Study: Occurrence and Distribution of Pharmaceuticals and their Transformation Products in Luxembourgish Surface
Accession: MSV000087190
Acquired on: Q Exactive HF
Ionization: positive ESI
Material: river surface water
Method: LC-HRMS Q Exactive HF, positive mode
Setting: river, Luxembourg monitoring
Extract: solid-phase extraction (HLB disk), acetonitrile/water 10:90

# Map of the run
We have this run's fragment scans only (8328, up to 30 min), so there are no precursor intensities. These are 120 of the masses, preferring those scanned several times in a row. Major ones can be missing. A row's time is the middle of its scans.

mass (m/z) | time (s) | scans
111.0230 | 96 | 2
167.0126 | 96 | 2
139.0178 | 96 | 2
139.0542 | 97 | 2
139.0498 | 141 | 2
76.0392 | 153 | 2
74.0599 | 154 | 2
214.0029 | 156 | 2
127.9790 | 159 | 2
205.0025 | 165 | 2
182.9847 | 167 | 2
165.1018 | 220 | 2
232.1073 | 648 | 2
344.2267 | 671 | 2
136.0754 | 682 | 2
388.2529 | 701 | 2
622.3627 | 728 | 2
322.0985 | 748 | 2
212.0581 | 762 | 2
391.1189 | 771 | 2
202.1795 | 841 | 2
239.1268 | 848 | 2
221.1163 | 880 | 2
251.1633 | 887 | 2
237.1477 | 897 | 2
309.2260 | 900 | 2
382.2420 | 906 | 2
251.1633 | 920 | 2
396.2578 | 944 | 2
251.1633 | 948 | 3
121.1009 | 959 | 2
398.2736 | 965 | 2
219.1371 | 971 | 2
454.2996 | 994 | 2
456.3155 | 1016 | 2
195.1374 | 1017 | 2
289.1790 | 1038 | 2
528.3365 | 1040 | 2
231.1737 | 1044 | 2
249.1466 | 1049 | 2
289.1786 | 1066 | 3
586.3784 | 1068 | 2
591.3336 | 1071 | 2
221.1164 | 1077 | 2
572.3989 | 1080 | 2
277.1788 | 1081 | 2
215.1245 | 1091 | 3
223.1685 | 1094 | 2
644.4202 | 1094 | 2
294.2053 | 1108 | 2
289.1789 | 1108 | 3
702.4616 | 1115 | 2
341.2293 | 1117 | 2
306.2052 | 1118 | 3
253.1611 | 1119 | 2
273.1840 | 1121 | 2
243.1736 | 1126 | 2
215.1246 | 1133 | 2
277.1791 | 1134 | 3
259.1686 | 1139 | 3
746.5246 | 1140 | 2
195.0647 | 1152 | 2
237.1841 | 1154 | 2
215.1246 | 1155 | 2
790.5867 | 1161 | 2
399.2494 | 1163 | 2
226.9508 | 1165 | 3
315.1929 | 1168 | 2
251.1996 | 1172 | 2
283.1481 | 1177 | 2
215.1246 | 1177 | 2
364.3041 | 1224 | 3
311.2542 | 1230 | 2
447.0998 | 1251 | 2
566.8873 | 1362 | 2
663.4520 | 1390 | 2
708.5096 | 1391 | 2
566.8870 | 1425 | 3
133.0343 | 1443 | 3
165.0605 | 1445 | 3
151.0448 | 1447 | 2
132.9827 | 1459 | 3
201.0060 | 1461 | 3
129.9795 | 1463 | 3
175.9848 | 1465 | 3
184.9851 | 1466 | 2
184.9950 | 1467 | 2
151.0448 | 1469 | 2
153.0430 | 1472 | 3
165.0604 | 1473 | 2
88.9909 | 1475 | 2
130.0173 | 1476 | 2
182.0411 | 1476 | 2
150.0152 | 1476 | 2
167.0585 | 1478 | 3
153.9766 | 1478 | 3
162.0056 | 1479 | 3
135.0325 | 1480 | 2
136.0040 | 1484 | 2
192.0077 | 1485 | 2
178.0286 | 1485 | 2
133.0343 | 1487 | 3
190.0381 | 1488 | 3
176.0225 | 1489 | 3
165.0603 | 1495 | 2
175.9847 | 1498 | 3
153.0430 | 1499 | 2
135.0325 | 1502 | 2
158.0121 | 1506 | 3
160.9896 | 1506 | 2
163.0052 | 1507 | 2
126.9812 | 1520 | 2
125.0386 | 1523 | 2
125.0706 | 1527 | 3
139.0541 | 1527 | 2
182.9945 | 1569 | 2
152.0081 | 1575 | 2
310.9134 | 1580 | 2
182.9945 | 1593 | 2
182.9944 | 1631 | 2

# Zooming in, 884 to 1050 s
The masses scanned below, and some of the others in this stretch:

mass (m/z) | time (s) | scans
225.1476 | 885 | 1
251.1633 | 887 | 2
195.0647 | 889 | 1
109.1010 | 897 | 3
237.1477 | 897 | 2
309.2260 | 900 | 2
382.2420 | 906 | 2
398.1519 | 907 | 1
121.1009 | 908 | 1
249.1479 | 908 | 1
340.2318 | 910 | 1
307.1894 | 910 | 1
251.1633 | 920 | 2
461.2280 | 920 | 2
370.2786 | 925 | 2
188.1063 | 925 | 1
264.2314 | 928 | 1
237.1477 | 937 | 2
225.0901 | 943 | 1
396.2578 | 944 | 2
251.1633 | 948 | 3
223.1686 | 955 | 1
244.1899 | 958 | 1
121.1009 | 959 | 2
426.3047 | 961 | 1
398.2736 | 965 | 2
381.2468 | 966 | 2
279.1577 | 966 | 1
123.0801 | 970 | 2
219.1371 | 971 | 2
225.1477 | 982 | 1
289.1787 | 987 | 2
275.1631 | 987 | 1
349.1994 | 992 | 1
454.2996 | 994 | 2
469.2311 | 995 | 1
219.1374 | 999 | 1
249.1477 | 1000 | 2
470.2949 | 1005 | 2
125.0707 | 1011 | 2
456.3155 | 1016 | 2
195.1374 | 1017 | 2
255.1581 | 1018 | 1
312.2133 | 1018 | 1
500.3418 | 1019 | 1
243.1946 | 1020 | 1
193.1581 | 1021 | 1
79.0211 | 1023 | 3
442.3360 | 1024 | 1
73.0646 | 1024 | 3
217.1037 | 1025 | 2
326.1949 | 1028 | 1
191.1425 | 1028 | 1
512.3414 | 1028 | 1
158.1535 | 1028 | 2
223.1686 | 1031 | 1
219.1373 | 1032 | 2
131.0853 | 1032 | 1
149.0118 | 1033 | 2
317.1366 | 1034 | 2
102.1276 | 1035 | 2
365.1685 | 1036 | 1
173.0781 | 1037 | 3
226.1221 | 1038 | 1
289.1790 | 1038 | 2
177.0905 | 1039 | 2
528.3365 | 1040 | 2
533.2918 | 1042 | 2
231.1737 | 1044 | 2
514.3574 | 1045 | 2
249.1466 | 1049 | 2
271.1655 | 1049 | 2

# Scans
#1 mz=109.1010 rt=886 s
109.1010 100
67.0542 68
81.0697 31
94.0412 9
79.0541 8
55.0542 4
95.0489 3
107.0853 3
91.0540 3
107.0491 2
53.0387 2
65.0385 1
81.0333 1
Composition C8H13+; not identified further. Confidence 1.00.
Annotated peaks: 109.1010 C8H13+ precursor | 81.0697 C6H9+ loss of C2H4 | 79.0541 C6H7+ loss of C2H6 | 67.0542 C5H7+ loss of C3H6 | 55.0542 C4H7+ loss of C4H6

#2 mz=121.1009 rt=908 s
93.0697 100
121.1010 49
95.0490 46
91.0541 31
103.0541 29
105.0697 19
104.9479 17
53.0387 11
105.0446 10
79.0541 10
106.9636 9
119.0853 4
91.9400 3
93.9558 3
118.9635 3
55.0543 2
Composition C9H13+; not identified further. Confidence 1.00.
Annotated peaks: 121.1010 C9H13+ precursor | 105.0697 C8H9+ loss of CH4 | 93.0697 C7H9+ loss of C2H4 | 91.0541 C7H7+ loss of C2H6 | 79.0541 C6H7+ loss of C3H6 | 53.0387 C4H5+ loss of C5H8
Chance of each structure for C9H14O [M+H-H2O]+: 2-methylocta-3,5,7-trien-2-ol, C=CC=CC=CC(C)(C)O (13%) | nona-3,5,7-trien-2-ol, CC=CC=CC=CC(C)O (9%) | 2,6-dimethylhept-5-en-3-yn-2-ol, CC(C)=CC#CC(C)(C)O (4%) | none of these (74%)

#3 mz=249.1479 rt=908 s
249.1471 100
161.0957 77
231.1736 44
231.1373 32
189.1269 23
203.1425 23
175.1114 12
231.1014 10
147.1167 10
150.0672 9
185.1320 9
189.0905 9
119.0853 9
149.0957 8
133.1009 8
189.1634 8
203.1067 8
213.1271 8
Likely formula C15H20O3 ([M+H]+, ion C15H21O3+). Confidence 0.94. Likely class: Prenol lipids.
Annotated peaks: 249.1471 C15H21O3+ precursor | 231.1373 C15H19O2+ loss of H2O | 213.1271 C15H17O+ loss of 2 H2O | 203.1425 C14H19O+ loss of CH2O2 | 203.1067 C13H15O2+ loss of C2H6O | 189.1269 C13H17O+ loss of C2H4O2 | 189.0905 C12H13O2+ loss of C3H8O | 185.1320 C14H17+ loss of CH2O2 + H2O | 175.1114 C12H15O+ loss of C3H6O2 | 161.0957 C11H13O+ loss of C4H8O2 | 150.0672 C9H10O2+• | 149.0957 C10H13O+ | 147.1167 C11H15+ | 133.1009 C10H13+ | 119.0853 C9H11+

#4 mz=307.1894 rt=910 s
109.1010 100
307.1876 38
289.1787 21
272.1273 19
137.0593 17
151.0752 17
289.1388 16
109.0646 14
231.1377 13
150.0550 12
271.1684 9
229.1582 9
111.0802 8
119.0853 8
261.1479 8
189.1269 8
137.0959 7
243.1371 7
Composition C18H27O4+; not identified further. Confidence 0.97.
Annotated peaks: 307.1876 C18H27O4+ precursor | 289.1787 C18H25O3+ loss of H2O | 271.1684 C18H23O2+ loss of 2 H2O | 261.1479 C16H21O3+ loss of C2H6O | 243.1371 C16H19O2+ | 231.1377 C15H19O2+ loss of C3H8O2 | 229.1582 C16H21O+ loss of C2H6O3 | 189.1269 C13H17O+ | 151.0752 C9H11O2+ | 137.0959 C9H13O+ | 137.0593 C8H9O2+ | 119.0853 C9H11+ | 111.0802 C7H11O+ | 109.1010 C8H13+ | 109.0646 C7H9O+

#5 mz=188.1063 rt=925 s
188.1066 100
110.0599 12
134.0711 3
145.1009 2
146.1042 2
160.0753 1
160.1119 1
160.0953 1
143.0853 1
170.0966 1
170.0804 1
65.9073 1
Likely formula C12H13NO ([M+H]+, ion C12H14NO+). Confidence 0.79.
Annotated peaks: 188.1066 C12H14NO+ precursor | 170.0966 C12H12N+ loss of H2O | 160.1119 C11H14N+ loss of CO | 160.0753 C10H10NO+ loss of C2H4 | 145.1009 C11H13+ loss of HNCO | 143.0853 C11H11+ loss of CH3NO | 110.0599 C6H8NO+ loss of C6H6

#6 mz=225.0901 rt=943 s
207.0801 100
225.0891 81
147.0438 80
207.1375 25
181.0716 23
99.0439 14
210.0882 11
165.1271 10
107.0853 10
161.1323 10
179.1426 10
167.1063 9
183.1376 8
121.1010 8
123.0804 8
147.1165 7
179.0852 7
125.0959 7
Formula candidates: C15H13O2+ 0.91. If right, neutral C15H12O2, [M+H]+. If C15H13O2+: fragments: 207.0801 C15H11O+, 179.0852 C14H11+, 147.0438 C9H7O2+, 99.0439 C5H7O2+. Losses from the precursor: H2O to 207.0801, C6H6 to 147.0438.

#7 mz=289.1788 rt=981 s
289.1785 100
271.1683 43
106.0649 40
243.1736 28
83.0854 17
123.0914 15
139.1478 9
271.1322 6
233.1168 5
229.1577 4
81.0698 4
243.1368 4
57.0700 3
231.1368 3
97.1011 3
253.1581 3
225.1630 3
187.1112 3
Composition C18H25O3+; not identified further. Confidence 0.99.
Annotated peaks: 289.1785 C18H25O3+ precursor | 271.1683 C18H23O2+ loss of H2O | 253.1581 C18H21O+ loss of 2 H2O | 243.1736 C17H23O+ loss of CH2O2 | 243.1368 C16H19O2+ loss of C2H6O | 233.1168 C14H17O3+ loss of C4H8 | 231.1368 C15H19O2+ loss of C3H6O | 229.1577 C16H21O+ loss of C2H4O2 | 225.1630 C17H21+ loss of CH2O2 + H2O | 187.1112 C13H15O+ | 139.1478 C10H19+ | 97.1011 C7H13+ | 83.0854 C6H11+ | 81.0698 C6H9+ | 57.0700 C4H9+

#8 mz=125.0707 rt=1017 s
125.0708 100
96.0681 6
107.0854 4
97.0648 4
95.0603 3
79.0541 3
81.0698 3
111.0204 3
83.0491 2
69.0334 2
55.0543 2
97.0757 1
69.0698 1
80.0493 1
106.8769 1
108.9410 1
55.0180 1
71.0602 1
Likely formula C6H8N2O ([M+H]+, ion C6H9N2O+). Confidence 0.84.
Annotated peaks: 125.0708 C6H9N2O+ precursor | 97.0757 C5H9N2+ loss of CO | 95.0603 C5H7N2+ loss of CH2O | 83.0491 C5H7O+ loss of CH2N2 | 80.0493 C5H6N+ loss of CH3NO | 71.0602 C3H7N2+ loss of C3H2O | 69.0698 C5H9+ loss of CN2O | 69.0334 C4H5O+ loss of C2H4N2 | 55.0543 C4H7+ loss of C2H2N2O | 55.0180 C3H3O+ loss of C3H6N2
Chance of each structure for C6H8N2O [M+H]+: Cn1cnc(CC=O)c1 (23%) | 2-(3-methylimidazol-4-yl)acetaldehyde, Cn1cncc1CC=O (7%) | none of these (70%)

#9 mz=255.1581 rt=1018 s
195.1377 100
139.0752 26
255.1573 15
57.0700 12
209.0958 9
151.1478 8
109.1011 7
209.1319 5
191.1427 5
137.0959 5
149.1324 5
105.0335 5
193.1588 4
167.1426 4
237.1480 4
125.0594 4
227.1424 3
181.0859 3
Likely formula C14H22O4 ([M+H]+, ion C14H23O4+). Confidence 0.88.
Annotated peaks: 255.1573 C14H23O4+ precursor | 195.1377 C12H19O2+ loss of C2H4O2 | 193.1588 C13H21O+ loss of CH2O3 | 191.1427 C13H19O+ loss of CH2O2 + H2O | 151.1478 C11H19+ | 149.1324 C11H17+ | 139.0752 C8H11O2+ | 137.0959 C9H13O+ | 109.1011 C8H13+ | 105.0335 C7H5O+ | 57.0700 C4H9+

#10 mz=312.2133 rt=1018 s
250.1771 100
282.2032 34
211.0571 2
Tentative composition C15H31NNaO4+. Confidence 0.60.
Annotated peaks: 282.2032 C14H29NNaO3+ loss of CH2O | 250.1771 C13H25NNaO2+ loss of C2H6O2
Chance of each structure for C15H31NO4 [M+Na]+: N-Nonyldeoxynojirimycin, CCCCCCCCCN1CC(O)C(O)C(O)C1CO (14%) | none of these (86%)

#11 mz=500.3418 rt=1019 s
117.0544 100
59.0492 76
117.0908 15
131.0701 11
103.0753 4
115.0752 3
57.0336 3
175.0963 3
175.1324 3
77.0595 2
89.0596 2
Likely formula C23H46O10 ([M+NH4]+, ion C23H50NO10+). Confidence 0.85.
Annotated peaks: 131.0701 C6H11O3+ | 117.0908 C6H13O2+ | 117.0544 C5H9O3+ | 103.0753 C5H11O2+ | 59.0492 C3H7O+
Chance of each structure for C23H46O10 [M+NH4]+: CC(O)COC(C)COC(C)COC(C)COC(C)COC(C)COC(C)COCC(=O)O (in silico) (14%) | CC(CO)OCC(C)OCC(C)OCC(C)OCC(C)OCC(C)OCC(C)OCC(=O)O (in silico) (4%) | none of these (82%)

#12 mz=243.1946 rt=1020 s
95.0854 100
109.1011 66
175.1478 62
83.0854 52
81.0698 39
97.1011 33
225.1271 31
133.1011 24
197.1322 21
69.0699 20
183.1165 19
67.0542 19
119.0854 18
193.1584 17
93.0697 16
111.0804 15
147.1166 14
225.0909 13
Tentative composition C14H27O3+. Confidence 0.81.
Annotated peaks: 193.1584 C13H21O+ | 175.1478 C13H19+ | 147.1166 C11H15+ | 133.1011 C10H13+ | 119.0854 C9H11+ | 111.0804 C7H11O+ | 109.1011 C8H13+ | 97.1011 C7H13+ | 95.0854 C7H11+ | 93.0697 C7H9+ | 83.0854 C6H11+ | 81.0698 C6H9+ | 69.0699 C5H9+ | 67.0542 C5H7+

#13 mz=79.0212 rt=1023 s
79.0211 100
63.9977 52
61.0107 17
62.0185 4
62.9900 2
Dimethyl sulfoxide, C[S+](C)[O-]; C2H6OS, [M+H]+. No standard was run. Confidence 0.90.
Annotated peaks: 79.0211 C2H7OS+ precursor | 61.0107 C2H5S+ loss of H2O
Chance of each structure for C2H6OS [M+H]+: Dimethyl sulfoxide, C[S+](C)[O-] (90%) | none of these (10%)

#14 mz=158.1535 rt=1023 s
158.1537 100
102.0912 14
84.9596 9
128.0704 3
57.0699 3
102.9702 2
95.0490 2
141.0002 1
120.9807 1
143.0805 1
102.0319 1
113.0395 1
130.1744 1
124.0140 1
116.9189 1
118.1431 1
Composition C9H20NO+; not identified further. A better scan would help confirm this.

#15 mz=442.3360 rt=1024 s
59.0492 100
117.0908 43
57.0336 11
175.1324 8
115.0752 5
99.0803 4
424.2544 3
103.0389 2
Likely PPG (7), CC(O)COC(C)COC(C)COC(C)COC(C)COC(C)COC(C)CO (C21H44O8, [M+NH4]+). Confidence 0.85. Likely class: Organooxygen compounds.
Annotated peaks: 175.1324 C9H19O3+ | 117.0908 C6H13O2+ | 115.0752 C6H11O2+ | 99.0803 C6H11O+ | 59.0492 C3H7O+ | 57.0336 C3H5O+
Chance of each structure for C21H44O8 [M+NH4]+: PPG (7), CC(O)COC(C)COC(C)COC(C)COC(C)COC(C)COC(C)CO (85%) | CC(O)COCC(C)OCC(C)OCC(C)OCC(C)OCC(C)OCC(C)O (3%) | none of these (12%)

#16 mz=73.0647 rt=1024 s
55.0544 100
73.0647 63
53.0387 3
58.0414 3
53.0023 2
Likely formula C4H8O ([M+H]+, ion C4H9O+). Confidence 0.95. Likely class: Organooxygen compounds.
Annotated peaks: 73.0647 C4H9O+ precursor | 55.0544 C4H7+ loss of H2O
Chance of each structure for C4H8O [M+H]+: Butanone, CCC(C)=O (47%) | 2-methylpropanal, CC(C)C=O (11%) | none of these (42%)

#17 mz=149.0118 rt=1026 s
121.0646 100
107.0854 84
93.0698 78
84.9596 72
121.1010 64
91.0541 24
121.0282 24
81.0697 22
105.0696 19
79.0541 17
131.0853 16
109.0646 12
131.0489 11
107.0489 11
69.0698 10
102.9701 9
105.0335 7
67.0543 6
No annotation.

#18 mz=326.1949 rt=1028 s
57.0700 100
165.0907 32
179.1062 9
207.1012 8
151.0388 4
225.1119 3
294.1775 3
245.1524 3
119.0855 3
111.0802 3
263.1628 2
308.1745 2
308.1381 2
Likely formula C17H24O5 ([M+NH4]+, ion C17H28NO5+). Confidence 0.77.
Annotated peaks: 207.1012 C12H15O3+ | 179.1062 C11H15O2+ | 165.0907 C10H13O2+ | 57.0700 C4H9+

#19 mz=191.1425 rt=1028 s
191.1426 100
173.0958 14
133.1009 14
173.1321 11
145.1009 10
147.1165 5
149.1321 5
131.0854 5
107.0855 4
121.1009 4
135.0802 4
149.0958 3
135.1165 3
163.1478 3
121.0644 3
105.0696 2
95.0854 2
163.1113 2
Composition C13H19O+; not identified further. Confidence 1.00.
Annotated peaks: 191.1426 C13H19O+ precursor | 173.1321 C13H17+ loss of H2O | 163.1478 C12H19+ loss of CO | 163.1113 C11H15O+ loss of C2H4 | 149.1321 C11H17+ loss of C2H2O | 149.0958 C10H13O+ loss of C3H6 | 147.1165 C11H15+ loss of C2H4O | 145.1009 C11H13+ loss of C2H6O | 135.1165 C10H15+ loss of C3H4O | 135.0802 C9H11O+ loss of C4H8 | 133.1009 C10H13+ loss of C3H6O | 131.0854 C10H11+ loss of C3H8O | 121.1009 C9H13+ loss of C4H6O | 121.0644 C8H9O+ loss of C5H10 | 107.0855 C8H11+ loss of C5H8O | 105.0696 C8H9+ loss of C5H10O | 95.0854 C7H11+ loss of C6H8O

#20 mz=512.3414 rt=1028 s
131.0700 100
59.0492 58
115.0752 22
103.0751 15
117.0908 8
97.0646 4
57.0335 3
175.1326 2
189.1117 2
Tentative composition C24H50NO10+. Confidence 0.64.
Annotated peaks: 131.0700 C6H11O3+ | 117.0908 C6H13O2+ | 115.0752 C6H11O2+ | 103.0751 C5H11O2+ | 97.0646 C6H9O+ | 59.0492 C3H7O+

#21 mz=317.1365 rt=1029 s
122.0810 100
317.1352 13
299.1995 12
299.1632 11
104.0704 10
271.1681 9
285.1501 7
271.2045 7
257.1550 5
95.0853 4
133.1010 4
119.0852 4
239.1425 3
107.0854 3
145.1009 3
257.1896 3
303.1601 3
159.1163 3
Tentative composition C18H21O5+. This spectrum alone may not be enough to confirm it. Some main peaks are unassigned, so the spectrum may be mixed.

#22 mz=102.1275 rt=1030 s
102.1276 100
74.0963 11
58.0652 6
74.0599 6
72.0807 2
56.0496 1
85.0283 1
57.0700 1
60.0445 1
[M+H]+ of C6H15N; best candidate, uncertain: Triethylamine, CCN(CC)CC. Confidence 0.56. Likely class: Organonitrogen compounds.
Annotated peaks: 102.1276 C6H16N+ precursor | 74.0963 C4H12N+ loss of C2H4 | 72.0807 C4H10N+ loss of C2H6 | 58.0652 C3H8N+ loss of C3H8 | 57.0700 C4H9+ loss of C2H7N
Chance of each structure for C6H15N [M+H]+: Triethylamine, CCN(CC)CC (56%) | none of these (44%)

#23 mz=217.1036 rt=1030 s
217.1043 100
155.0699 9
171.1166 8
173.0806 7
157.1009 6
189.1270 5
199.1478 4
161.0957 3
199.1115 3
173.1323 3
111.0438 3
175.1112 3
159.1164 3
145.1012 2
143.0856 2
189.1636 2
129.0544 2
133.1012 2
Small ions: 171.1166 C13H15+, 159.1164 C12H15+, 157.1009 C12H13+, 145.1012 C11H13+, 143.0856 C11H11+, 133.1012 C10H13+.

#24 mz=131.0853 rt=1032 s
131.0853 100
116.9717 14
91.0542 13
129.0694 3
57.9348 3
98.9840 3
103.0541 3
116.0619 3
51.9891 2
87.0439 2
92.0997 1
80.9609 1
Composition C10H11+; not identified further.

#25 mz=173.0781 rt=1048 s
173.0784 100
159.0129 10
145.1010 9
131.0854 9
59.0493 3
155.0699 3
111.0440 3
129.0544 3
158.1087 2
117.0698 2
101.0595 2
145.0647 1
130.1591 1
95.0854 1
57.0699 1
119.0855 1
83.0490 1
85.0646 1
Tentative composition C6H14NaO4+. Another ion of the same compound would help confirm this.

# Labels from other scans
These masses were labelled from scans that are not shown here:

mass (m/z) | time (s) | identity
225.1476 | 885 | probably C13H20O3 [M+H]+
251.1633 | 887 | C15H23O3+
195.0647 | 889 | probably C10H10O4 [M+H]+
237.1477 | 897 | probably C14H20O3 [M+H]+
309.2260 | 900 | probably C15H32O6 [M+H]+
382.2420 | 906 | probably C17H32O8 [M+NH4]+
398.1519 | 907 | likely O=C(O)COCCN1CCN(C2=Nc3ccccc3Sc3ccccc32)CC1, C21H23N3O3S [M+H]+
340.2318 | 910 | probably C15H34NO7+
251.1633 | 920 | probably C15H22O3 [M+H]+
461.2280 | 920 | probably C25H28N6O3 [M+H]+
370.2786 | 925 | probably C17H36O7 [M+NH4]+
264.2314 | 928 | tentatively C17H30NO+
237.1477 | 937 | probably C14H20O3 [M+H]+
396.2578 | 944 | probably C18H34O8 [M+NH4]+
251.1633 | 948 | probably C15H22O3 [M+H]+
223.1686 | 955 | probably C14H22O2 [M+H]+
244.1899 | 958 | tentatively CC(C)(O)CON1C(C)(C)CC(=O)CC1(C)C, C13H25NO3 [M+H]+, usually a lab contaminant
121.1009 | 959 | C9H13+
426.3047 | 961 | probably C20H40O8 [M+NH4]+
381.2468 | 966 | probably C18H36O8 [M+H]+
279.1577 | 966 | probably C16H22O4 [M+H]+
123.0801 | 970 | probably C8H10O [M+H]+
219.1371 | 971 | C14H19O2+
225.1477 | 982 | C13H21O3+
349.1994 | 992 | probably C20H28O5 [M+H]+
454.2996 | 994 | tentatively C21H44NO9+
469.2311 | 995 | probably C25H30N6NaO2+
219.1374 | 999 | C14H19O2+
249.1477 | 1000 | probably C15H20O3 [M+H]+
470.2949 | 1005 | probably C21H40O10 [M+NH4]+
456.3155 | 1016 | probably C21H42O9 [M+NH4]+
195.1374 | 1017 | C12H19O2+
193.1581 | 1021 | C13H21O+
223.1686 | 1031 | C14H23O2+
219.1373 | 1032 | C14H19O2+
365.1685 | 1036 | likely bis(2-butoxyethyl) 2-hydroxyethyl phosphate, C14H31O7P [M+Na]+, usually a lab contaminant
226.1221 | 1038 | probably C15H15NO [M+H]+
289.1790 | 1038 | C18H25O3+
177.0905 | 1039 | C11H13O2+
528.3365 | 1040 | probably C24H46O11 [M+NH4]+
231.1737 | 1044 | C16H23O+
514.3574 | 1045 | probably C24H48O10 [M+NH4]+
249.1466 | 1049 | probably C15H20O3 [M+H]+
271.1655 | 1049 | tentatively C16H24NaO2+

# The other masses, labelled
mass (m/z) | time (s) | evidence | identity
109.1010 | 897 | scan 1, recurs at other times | C8H13+ (perhaps background, or a peak's tail)
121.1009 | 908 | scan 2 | C9H13+
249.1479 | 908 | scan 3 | probably C15H20O3 [M+H]+
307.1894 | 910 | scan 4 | C18H27O4+
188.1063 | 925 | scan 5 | probably C12H13NO [M+H]+
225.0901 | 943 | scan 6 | not assigned
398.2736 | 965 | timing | probably [M+NH4]+ of the molecule that gives 381.2468 (C18H36O8)
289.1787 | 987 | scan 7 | C18H25O3+
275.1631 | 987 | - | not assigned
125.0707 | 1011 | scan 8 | probably C6H8N2O [M+H]+
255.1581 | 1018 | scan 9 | probably C14H22O4 [M+H]+
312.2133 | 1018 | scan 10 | tentatively C15H31NNaO4+
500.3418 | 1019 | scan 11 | probably C23H46O10 [M+NH4]+
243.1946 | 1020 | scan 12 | tentatively C14H27O3+
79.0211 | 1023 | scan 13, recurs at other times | Dimethyl sulfoxide, C2H6OS [M+H]+, usually a lab contaminant (perhaps background, or a peak's tail)
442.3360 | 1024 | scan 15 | likely PPG (7), C21H44O8 [M+NH4]+, usually a lab contaminant
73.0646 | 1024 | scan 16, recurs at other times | probably C4H8O [M+H]+ (perhaps background, or a peak's tail)
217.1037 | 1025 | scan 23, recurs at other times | not assigned (perhaps background, or a peak's tail)
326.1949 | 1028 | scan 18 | probably C17H24O5 [M+NH4]+
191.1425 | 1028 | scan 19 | C13H19O+
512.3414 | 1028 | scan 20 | tentatively C24H50NO10+
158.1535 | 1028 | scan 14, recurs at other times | probably C9H20NO+ (perhaps background, or a peak's tail)
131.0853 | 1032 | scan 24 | probably C10H11+
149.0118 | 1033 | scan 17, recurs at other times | not assigned (perhaps background, or a peak's tail)
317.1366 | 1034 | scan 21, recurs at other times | tentatively C18H21O5+ (the spectrum may be mixed) (perhaps background, or a peak's tail)
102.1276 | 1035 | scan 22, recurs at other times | tentatively Triethylamine, C6H15N [M+H]+, usually a lab contaminant (perhaps background, or a peak's tail)
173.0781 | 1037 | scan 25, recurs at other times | tentatively C6H14NaO4+ (perhaps background, or a peak's tail)
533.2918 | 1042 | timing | probably [M+Na]+ of the molecule that gives 528.3365 (C24H46O11)

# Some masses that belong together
- At 966 s, 2 masses probably come from one molecule, C18H36O8: 381.2468 [M+H]+ and 398.2736 [M+NH4]+.
- At 1040 s, 2 masses probably come from one molecule, C24H46O11: 528.3365 [M+NH4]+ and 533.2918 [M+Na]+.